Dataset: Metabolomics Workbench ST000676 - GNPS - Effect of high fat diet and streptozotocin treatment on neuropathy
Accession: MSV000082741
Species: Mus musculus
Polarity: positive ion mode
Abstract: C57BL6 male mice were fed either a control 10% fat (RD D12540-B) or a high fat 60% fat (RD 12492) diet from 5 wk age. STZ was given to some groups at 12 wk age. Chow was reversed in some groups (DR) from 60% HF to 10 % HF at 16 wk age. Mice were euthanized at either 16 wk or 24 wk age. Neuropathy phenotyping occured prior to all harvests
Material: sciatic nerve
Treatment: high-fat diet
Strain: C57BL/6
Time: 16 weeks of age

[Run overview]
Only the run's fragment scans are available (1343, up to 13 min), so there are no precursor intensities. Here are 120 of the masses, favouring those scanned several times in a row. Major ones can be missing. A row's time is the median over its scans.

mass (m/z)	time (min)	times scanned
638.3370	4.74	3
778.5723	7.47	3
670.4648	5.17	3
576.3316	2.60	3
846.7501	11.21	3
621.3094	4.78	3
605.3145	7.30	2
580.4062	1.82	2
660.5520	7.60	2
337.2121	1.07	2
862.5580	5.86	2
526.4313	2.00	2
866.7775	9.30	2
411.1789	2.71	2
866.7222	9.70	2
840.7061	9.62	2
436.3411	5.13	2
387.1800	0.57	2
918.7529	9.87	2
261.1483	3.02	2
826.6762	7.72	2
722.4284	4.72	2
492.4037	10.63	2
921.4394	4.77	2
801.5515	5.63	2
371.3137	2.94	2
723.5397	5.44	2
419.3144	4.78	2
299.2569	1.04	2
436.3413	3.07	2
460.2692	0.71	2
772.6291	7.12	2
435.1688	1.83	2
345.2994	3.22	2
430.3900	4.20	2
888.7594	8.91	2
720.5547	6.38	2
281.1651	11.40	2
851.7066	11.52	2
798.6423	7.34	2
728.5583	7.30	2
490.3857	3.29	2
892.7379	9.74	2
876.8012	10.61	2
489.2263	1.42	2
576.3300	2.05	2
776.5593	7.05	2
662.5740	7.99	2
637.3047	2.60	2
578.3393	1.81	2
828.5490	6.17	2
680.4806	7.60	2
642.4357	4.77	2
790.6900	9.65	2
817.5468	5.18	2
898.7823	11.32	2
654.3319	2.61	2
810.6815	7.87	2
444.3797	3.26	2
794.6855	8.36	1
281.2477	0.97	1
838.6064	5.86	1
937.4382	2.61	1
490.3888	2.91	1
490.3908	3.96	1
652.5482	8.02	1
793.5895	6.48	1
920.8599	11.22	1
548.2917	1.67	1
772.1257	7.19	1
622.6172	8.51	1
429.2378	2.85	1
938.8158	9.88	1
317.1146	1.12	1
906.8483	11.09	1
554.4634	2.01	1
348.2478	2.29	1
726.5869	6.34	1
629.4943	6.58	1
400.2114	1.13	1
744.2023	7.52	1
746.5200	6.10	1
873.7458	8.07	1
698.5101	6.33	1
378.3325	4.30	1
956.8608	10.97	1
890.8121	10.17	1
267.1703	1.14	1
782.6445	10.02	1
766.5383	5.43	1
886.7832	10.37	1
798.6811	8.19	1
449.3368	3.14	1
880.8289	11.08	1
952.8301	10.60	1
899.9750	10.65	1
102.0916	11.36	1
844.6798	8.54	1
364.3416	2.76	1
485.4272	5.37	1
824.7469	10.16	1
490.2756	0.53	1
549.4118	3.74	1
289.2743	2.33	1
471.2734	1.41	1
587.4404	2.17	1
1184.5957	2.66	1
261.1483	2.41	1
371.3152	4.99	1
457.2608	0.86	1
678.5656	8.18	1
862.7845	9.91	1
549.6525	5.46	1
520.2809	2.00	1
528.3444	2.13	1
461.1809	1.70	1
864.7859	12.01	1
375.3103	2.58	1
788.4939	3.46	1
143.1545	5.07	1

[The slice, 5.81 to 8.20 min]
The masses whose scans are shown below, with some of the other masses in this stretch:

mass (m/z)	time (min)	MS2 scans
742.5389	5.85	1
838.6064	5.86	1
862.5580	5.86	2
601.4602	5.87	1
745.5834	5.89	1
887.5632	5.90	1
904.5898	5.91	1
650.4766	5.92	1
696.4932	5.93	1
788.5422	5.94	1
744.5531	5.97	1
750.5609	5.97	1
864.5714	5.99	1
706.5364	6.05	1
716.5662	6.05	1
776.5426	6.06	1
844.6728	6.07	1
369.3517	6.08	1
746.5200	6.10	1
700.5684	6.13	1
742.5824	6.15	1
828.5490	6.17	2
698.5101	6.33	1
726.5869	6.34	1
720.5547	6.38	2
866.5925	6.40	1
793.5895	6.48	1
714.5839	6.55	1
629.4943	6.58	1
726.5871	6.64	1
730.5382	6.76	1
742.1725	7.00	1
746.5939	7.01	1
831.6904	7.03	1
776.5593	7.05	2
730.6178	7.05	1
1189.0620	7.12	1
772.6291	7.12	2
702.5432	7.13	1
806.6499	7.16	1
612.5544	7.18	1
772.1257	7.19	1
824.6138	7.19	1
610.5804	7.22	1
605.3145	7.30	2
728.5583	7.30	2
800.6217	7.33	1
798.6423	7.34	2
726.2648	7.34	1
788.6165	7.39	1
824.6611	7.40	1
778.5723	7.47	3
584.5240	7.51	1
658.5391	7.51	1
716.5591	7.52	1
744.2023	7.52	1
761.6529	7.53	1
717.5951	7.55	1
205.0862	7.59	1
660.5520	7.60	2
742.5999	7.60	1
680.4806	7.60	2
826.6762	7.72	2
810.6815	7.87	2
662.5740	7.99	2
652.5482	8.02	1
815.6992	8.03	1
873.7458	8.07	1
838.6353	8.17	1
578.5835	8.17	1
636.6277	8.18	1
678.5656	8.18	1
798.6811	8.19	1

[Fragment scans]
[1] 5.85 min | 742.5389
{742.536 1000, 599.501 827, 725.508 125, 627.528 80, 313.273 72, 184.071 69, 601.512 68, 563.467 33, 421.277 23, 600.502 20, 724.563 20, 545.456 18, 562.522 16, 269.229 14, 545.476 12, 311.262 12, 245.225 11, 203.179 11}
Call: Best ion formula, uncertain: C41H77NO8P+.
Peaks: m/z 313.273 C19H37O3+; m/z 563.467 C35H63O5+; m/z 599.501 C39H67O4+; m/z 725.508 C41H74O8P+; m/z 742.536 precursor

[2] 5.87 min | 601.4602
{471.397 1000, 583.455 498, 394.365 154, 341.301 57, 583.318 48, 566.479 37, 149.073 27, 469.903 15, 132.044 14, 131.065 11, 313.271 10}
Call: C33H65N2O5S+; most likely C33H64N2O5S as [M+H]+. No structure assigned.
Peaks: m/z 341.301 C20H41N2S+; m/z 394.365 C25H48NO2+
Possible structures for C33H64N2O5S [M+H]+ (probability): 0.19 CCCCCCCCCCCCCCCCCCCCCC(=O)SCCNC(=O)CCNC(=O)C(O)C(C)(C)CO (in silico); 0.81 other

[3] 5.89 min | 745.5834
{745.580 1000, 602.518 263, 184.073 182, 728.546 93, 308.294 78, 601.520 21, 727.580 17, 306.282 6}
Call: Tentatively the lipid SM 36:2;O3 (C41H82N2O7P, [M]+).
Peaks: m/z 184.073 C5H15NO4P+; m/z 308.294 C20H38NO+; m/z 745.580 precursor

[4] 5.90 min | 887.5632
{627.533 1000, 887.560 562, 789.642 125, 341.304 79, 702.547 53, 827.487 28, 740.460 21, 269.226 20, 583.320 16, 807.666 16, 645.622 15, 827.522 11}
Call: C47H84O13P+; most likely C47H83O13P as [M+H]+. No structure assigned.
Peaks: m/z 341.304 C21H41O3+; m/z 627.533 C41H71O4+; m/z 887.560 precursor

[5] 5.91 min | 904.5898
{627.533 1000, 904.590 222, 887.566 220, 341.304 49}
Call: Appears at about the same time as scan 4, and the two masses fit one molecule, C47H83O13P, as [M+H]+ there and [M+NH4]+ here. That would make the ion C47H87NO13P+.
Peaks: m/z 341.304 C21H41O3+; m/z 627.533 C41H71O4+; m/z 887.566 C47H84O13P+; m/z 904.590 precursor

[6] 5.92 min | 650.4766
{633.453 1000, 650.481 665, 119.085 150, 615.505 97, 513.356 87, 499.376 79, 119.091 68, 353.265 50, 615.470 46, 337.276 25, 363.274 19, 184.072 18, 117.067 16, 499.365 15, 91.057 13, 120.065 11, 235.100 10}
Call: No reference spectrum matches. No confident formula. Precursor loses NH3 to 633.453. Small ions: 119.085 C9H11+.

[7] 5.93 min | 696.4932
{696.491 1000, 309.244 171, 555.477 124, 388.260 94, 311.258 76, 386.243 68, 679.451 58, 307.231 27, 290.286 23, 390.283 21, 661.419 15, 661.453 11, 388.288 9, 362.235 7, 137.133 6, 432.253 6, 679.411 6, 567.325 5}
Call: Likely the lipid PE O-34:5 (C39H70NO7P, [M+H]+).
Peaks: m/z 307.231 C22H29N+•; m/z 311.258 C19H35O3+; m/z 386.243 C20H37NO4P+; m/z 388.260 C20H39NO4P+; m/z 555.477 C37H63O3+; m/z 696.491 precursor

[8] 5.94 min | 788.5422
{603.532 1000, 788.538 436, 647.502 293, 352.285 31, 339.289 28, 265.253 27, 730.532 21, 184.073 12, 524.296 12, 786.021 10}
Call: PS 36:2, C42H78NO10P, [M+H]+; phosphatidylserine by its class-specific fragments.
Peaks: m/z 603.532 C39H71O4+; m/z 647.502 C36H72O7P+; m/z 788.538 precursor

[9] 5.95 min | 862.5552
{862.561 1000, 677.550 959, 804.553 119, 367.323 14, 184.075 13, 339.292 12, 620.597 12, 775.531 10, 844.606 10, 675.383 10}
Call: PS 42:7, C48H80NO10P, [M+H]+; phosphatidylserine by its class-specific fragments.
Peaks: m/z 804.553 C46H79NO8P+; m/z 862.561 precursor

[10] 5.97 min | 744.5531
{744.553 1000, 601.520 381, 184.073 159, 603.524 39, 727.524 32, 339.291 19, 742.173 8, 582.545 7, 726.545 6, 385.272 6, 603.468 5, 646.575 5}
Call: Best ion formula, uncertain: C41H79NO8P+. Likely class: Glycerophospholipids.
Peaks: m/z 184.073 C5H15NO4P+; m/z 601.520 C39H69O4+; m/z 727.524 C41H76O8P+; m/z 744.553 precursor

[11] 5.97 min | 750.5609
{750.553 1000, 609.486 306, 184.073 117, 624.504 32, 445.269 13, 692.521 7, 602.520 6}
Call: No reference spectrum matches. Ranked ion formulas (unconfirmed): C40H81NO9P+, score 0.37.

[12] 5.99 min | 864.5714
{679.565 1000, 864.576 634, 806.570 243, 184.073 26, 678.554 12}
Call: Likely the lipid PS 42:6 (C48H82NO10P, [M+H]+).
Peaks: m/z 806.570 C46H81NO8P+; m/z 864.576 precursor

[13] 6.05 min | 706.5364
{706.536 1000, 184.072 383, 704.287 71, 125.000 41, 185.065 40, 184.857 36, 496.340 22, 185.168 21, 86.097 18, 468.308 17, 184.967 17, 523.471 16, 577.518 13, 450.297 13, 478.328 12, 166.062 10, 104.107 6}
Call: [M+H]+ of PC 30:0, C38H76NO8P (rule-based lipid annotation).
Peaks: m/z 86.097 C5H12N+; m/z 125.000 C2H6O4P+; m/z 184.072 C5H15NO4P+; m/z 468.308 C22H47NO7P+; m/z 496.340 C24H51NO7P+; m/z 523.471 C33H63O4+; m/z 706.536 precursor

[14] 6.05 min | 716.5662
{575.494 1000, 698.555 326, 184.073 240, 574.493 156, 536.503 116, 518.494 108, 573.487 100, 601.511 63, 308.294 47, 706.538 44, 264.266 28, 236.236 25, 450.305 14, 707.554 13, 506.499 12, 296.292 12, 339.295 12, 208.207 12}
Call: Composition C40H78NO9+; not identified further.

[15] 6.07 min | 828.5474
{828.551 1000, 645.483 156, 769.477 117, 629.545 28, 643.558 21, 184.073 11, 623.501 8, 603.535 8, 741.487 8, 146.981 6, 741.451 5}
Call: C46H80NNaO8P+; most likely C46H80NO8P as [M+Na]+. No structure assigned.
Peaks: m/z 769.477 C43H71NaO8P+; m/z 828.551 precursor

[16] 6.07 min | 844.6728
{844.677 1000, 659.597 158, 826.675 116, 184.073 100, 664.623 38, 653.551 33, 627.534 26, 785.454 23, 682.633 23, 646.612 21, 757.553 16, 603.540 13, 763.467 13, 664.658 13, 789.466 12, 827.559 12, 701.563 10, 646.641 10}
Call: phosphatidylcholine; PC 40:1; C48H94NO8P; [M+H]+.
Peaks: m/z 184.073 C5H15NO4P+; m/z 646.612 C42H80NO3+; m/z 659.597 C43H79O4+; m/z 664.623 C42H82NO4+; m/z 664.658 C43H86NO3+; m/z 682.633 C42H84NO5+; m/z 844.677 precursor

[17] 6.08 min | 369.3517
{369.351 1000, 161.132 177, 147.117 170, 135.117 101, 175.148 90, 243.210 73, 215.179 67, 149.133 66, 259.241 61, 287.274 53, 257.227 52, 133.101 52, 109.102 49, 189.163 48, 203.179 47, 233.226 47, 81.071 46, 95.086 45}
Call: Composition C27H45+; not identified further.
Peaks: m/z 95.086 C7H11+; m/z 109.102 C8H13+; m/z 133.101 C10H13+; m/z 135.117 C10H15+; m/z 147.117 C11H15+; m/z 149.133 C11H17+; m/z 161.132 C12H17+; m/z 175.148 C13H19+; m/z 189.163 C14H21+; m/z 203.179 C15H23+; m/z 215.179 C16H23+; m/z 233.226 C17H29+; m/z 243.210 C18H27+; m/z 257.227 C19H29+; m/z 259.241 C19H31+; m/z 287.274 C21H35+; m/z 369.351 precursor

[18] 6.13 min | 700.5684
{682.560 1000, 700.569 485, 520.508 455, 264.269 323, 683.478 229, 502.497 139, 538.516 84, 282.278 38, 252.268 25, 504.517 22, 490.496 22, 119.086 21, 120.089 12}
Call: The fragments point to hexosylceramide: HexCer 18:1;O2/16:0, C40H77NO8, [M+H]+.
Peaks: m/z 264.269 C18H34N+; m/z 502.497 C34H64NO+; m/z 520.508 C34H66NO2+; m/z 538.516 C34H68NO3+; m/z 682.560 C40H76NO7+; m/z 700.569 precursor

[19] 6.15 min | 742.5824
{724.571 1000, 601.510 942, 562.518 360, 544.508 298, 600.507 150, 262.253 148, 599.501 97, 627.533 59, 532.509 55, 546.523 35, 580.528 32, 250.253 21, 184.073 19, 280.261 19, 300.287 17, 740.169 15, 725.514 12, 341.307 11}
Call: C42H80NO9+; most likely C42H79NO9 as [M+H]+. No structure assigned.
Peaks: m/z 262.253 C18H32N+; m/z 532.509 C35H66NO2+; m/z 544.508 C36H66NO2+; m/z 562.518 C36H68NO3+; m/z 599.501 C39H67O4+; m/z 600.507 C39H68O4+•; m/z 627.533 C41H71O4+; m/z 724.571 C42H78NO8+

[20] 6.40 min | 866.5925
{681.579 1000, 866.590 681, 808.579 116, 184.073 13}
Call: Composition C48H85NO10P+; not identified further.

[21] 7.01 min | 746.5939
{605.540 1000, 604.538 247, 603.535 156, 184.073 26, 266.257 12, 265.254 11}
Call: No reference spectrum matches. Ranked ion formulas (unconfirmed): C45H80NO7+, score 0.43.

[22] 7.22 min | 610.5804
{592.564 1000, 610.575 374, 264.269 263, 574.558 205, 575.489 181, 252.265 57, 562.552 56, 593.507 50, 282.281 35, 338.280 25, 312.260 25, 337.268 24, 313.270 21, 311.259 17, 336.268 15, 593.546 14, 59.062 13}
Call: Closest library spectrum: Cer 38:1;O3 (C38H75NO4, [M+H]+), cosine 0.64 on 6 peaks; too weak to name it. No confident formula. Precursor loses 2 H2O to 574.558.

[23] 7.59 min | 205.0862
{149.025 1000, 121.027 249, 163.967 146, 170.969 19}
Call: Best ion formula, uncertain: C12H13O3+. Possibly formed in the source.

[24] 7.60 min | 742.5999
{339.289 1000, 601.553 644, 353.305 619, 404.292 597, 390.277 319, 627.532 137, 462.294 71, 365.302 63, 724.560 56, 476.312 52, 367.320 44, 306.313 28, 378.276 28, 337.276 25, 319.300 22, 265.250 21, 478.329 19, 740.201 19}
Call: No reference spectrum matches. Ranked ion formulas (unconfirmed): C46H80NO6+, score 0.20.

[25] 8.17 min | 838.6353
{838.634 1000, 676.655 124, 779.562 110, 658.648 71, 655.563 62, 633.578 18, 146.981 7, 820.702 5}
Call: Likely the lipid PC 38:1 (C46H90NO8P, [M+Na]+).
Peaks: m/z 146.981 C2H5NaO4P+; m/z 838.634 precursor

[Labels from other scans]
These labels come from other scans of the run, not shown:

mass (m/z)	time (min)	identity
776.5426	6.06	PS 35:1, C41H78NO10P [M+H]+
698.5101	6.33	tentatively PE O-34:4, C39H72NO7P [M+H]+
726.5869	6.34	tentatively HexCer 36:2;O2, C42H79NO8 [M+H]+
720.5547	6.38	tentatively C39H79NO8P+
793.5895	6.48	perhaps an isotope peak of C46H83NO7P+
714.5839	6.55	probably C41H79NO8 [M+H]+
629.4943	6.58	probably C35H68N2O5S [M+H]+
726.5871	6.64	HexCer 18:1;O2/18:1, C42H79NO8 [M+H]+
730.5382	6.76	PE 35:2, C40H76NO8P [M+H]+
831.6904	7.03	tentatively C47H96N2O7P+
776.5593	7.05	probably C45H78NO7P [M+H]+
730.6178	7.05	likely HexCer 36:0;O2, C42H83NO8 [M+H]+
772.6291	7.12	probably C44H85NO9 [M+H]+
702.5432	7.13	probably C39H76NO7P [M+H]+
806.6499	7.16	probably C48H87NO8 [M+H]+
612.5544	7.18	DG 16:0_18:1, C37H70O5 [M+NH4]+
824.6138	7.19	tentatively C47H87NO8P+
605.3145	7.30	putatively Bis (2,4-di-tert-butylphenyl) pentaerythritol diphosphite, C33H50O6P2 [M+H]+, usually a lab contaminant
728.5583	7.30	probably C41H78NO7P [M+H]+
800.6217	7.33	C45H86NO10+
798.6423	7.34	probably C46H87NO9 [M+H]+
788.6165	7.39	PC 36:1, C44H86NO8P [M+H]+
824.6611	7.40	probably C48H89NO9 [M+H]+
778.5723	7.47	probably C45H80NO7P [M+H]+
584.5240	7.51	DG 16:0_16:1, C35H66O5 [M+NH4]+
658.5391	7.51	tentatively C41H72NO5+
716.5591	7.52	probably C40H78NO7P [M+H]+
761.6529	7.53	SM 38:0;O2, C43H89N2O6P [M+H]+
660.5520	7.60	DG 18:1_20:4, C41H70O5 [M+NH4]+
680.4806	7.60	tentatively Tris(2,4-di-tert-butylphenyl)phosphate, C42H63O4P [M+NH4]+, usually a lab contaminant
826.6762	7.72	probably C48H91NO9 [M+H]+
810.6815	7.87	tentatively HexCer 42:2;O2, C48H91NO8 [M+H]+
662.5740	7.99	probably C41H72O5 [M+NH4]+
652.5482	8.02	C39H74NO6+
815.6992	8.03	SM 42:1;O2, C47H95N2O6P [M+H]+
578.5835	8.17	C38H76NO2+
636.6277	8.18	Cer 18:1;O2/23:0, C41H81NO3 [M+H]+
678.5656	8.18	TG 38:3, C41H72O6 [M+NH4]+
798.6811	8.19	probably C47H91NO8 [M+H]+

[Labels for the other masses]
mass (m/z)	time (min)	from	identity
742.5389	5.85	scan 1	tentatively C41H77NO8P+
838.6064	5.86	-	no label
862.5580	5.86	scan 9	PS 42:7, C48H80NO10P [M+H]+
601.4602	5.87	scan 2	probably C33H64N2O5S [M+H]+
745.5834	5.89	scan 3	tentatively SM 36:2;O3, C41H82N2O7P [M]+
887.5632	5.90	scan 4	probably C47H83O13P [M+H]+
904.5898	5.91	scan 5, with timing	probably [M+NH4]+ of the molecule that gives 887.5632 (C47H83O13P)
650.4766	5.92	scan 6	no label
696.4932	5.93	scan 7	likely PE O-34:5, C39H70NO7P [M+H]+
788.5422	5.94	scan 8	PS 36:2, C42H78NO10P [M+H]+
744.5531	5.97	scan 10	tentatively C41H79NO8P+
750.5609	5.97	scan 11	no label
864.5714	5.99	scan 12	likely PS 42:6, C48H82NO10P [M+H]+
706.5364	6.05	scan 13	PC 30:0, C38H76NO8P [M+H]+
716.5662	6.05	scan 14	probably C40H78NO9+
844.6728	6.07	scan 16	PC 40:1, C48H94NO8P [M+H]+
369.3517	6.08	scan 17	C27H45+
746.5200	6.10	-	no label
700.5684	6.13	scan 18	HexCer 18:1;O2/16:0, C40H77NO8 [M+H]+
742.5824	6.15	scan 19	probably C42H79NO9 [M+H]+
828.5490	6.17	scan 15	probably C46H80NO8P [M+Na]+
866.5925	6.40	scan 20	probably C48H85NO10P+
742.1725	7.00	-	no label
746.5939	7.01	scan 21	no label
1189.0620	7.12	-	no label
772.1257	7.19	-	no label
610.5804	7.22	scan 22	no label
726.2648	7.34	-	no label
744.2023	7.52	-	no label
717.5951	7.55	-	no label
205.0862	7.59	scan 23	tentatively C12H13O3+
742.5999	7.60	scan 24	no label
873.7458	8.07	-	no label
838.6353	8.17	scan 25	likely PC 38:1, C46H90NO8P [M+Na]+

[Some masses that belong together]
- At 5.90 min, 2 masses probably come from one molecule, C47H83O13P: 887.5632 [M+H]+ and 904.5898 [M+NH4]+.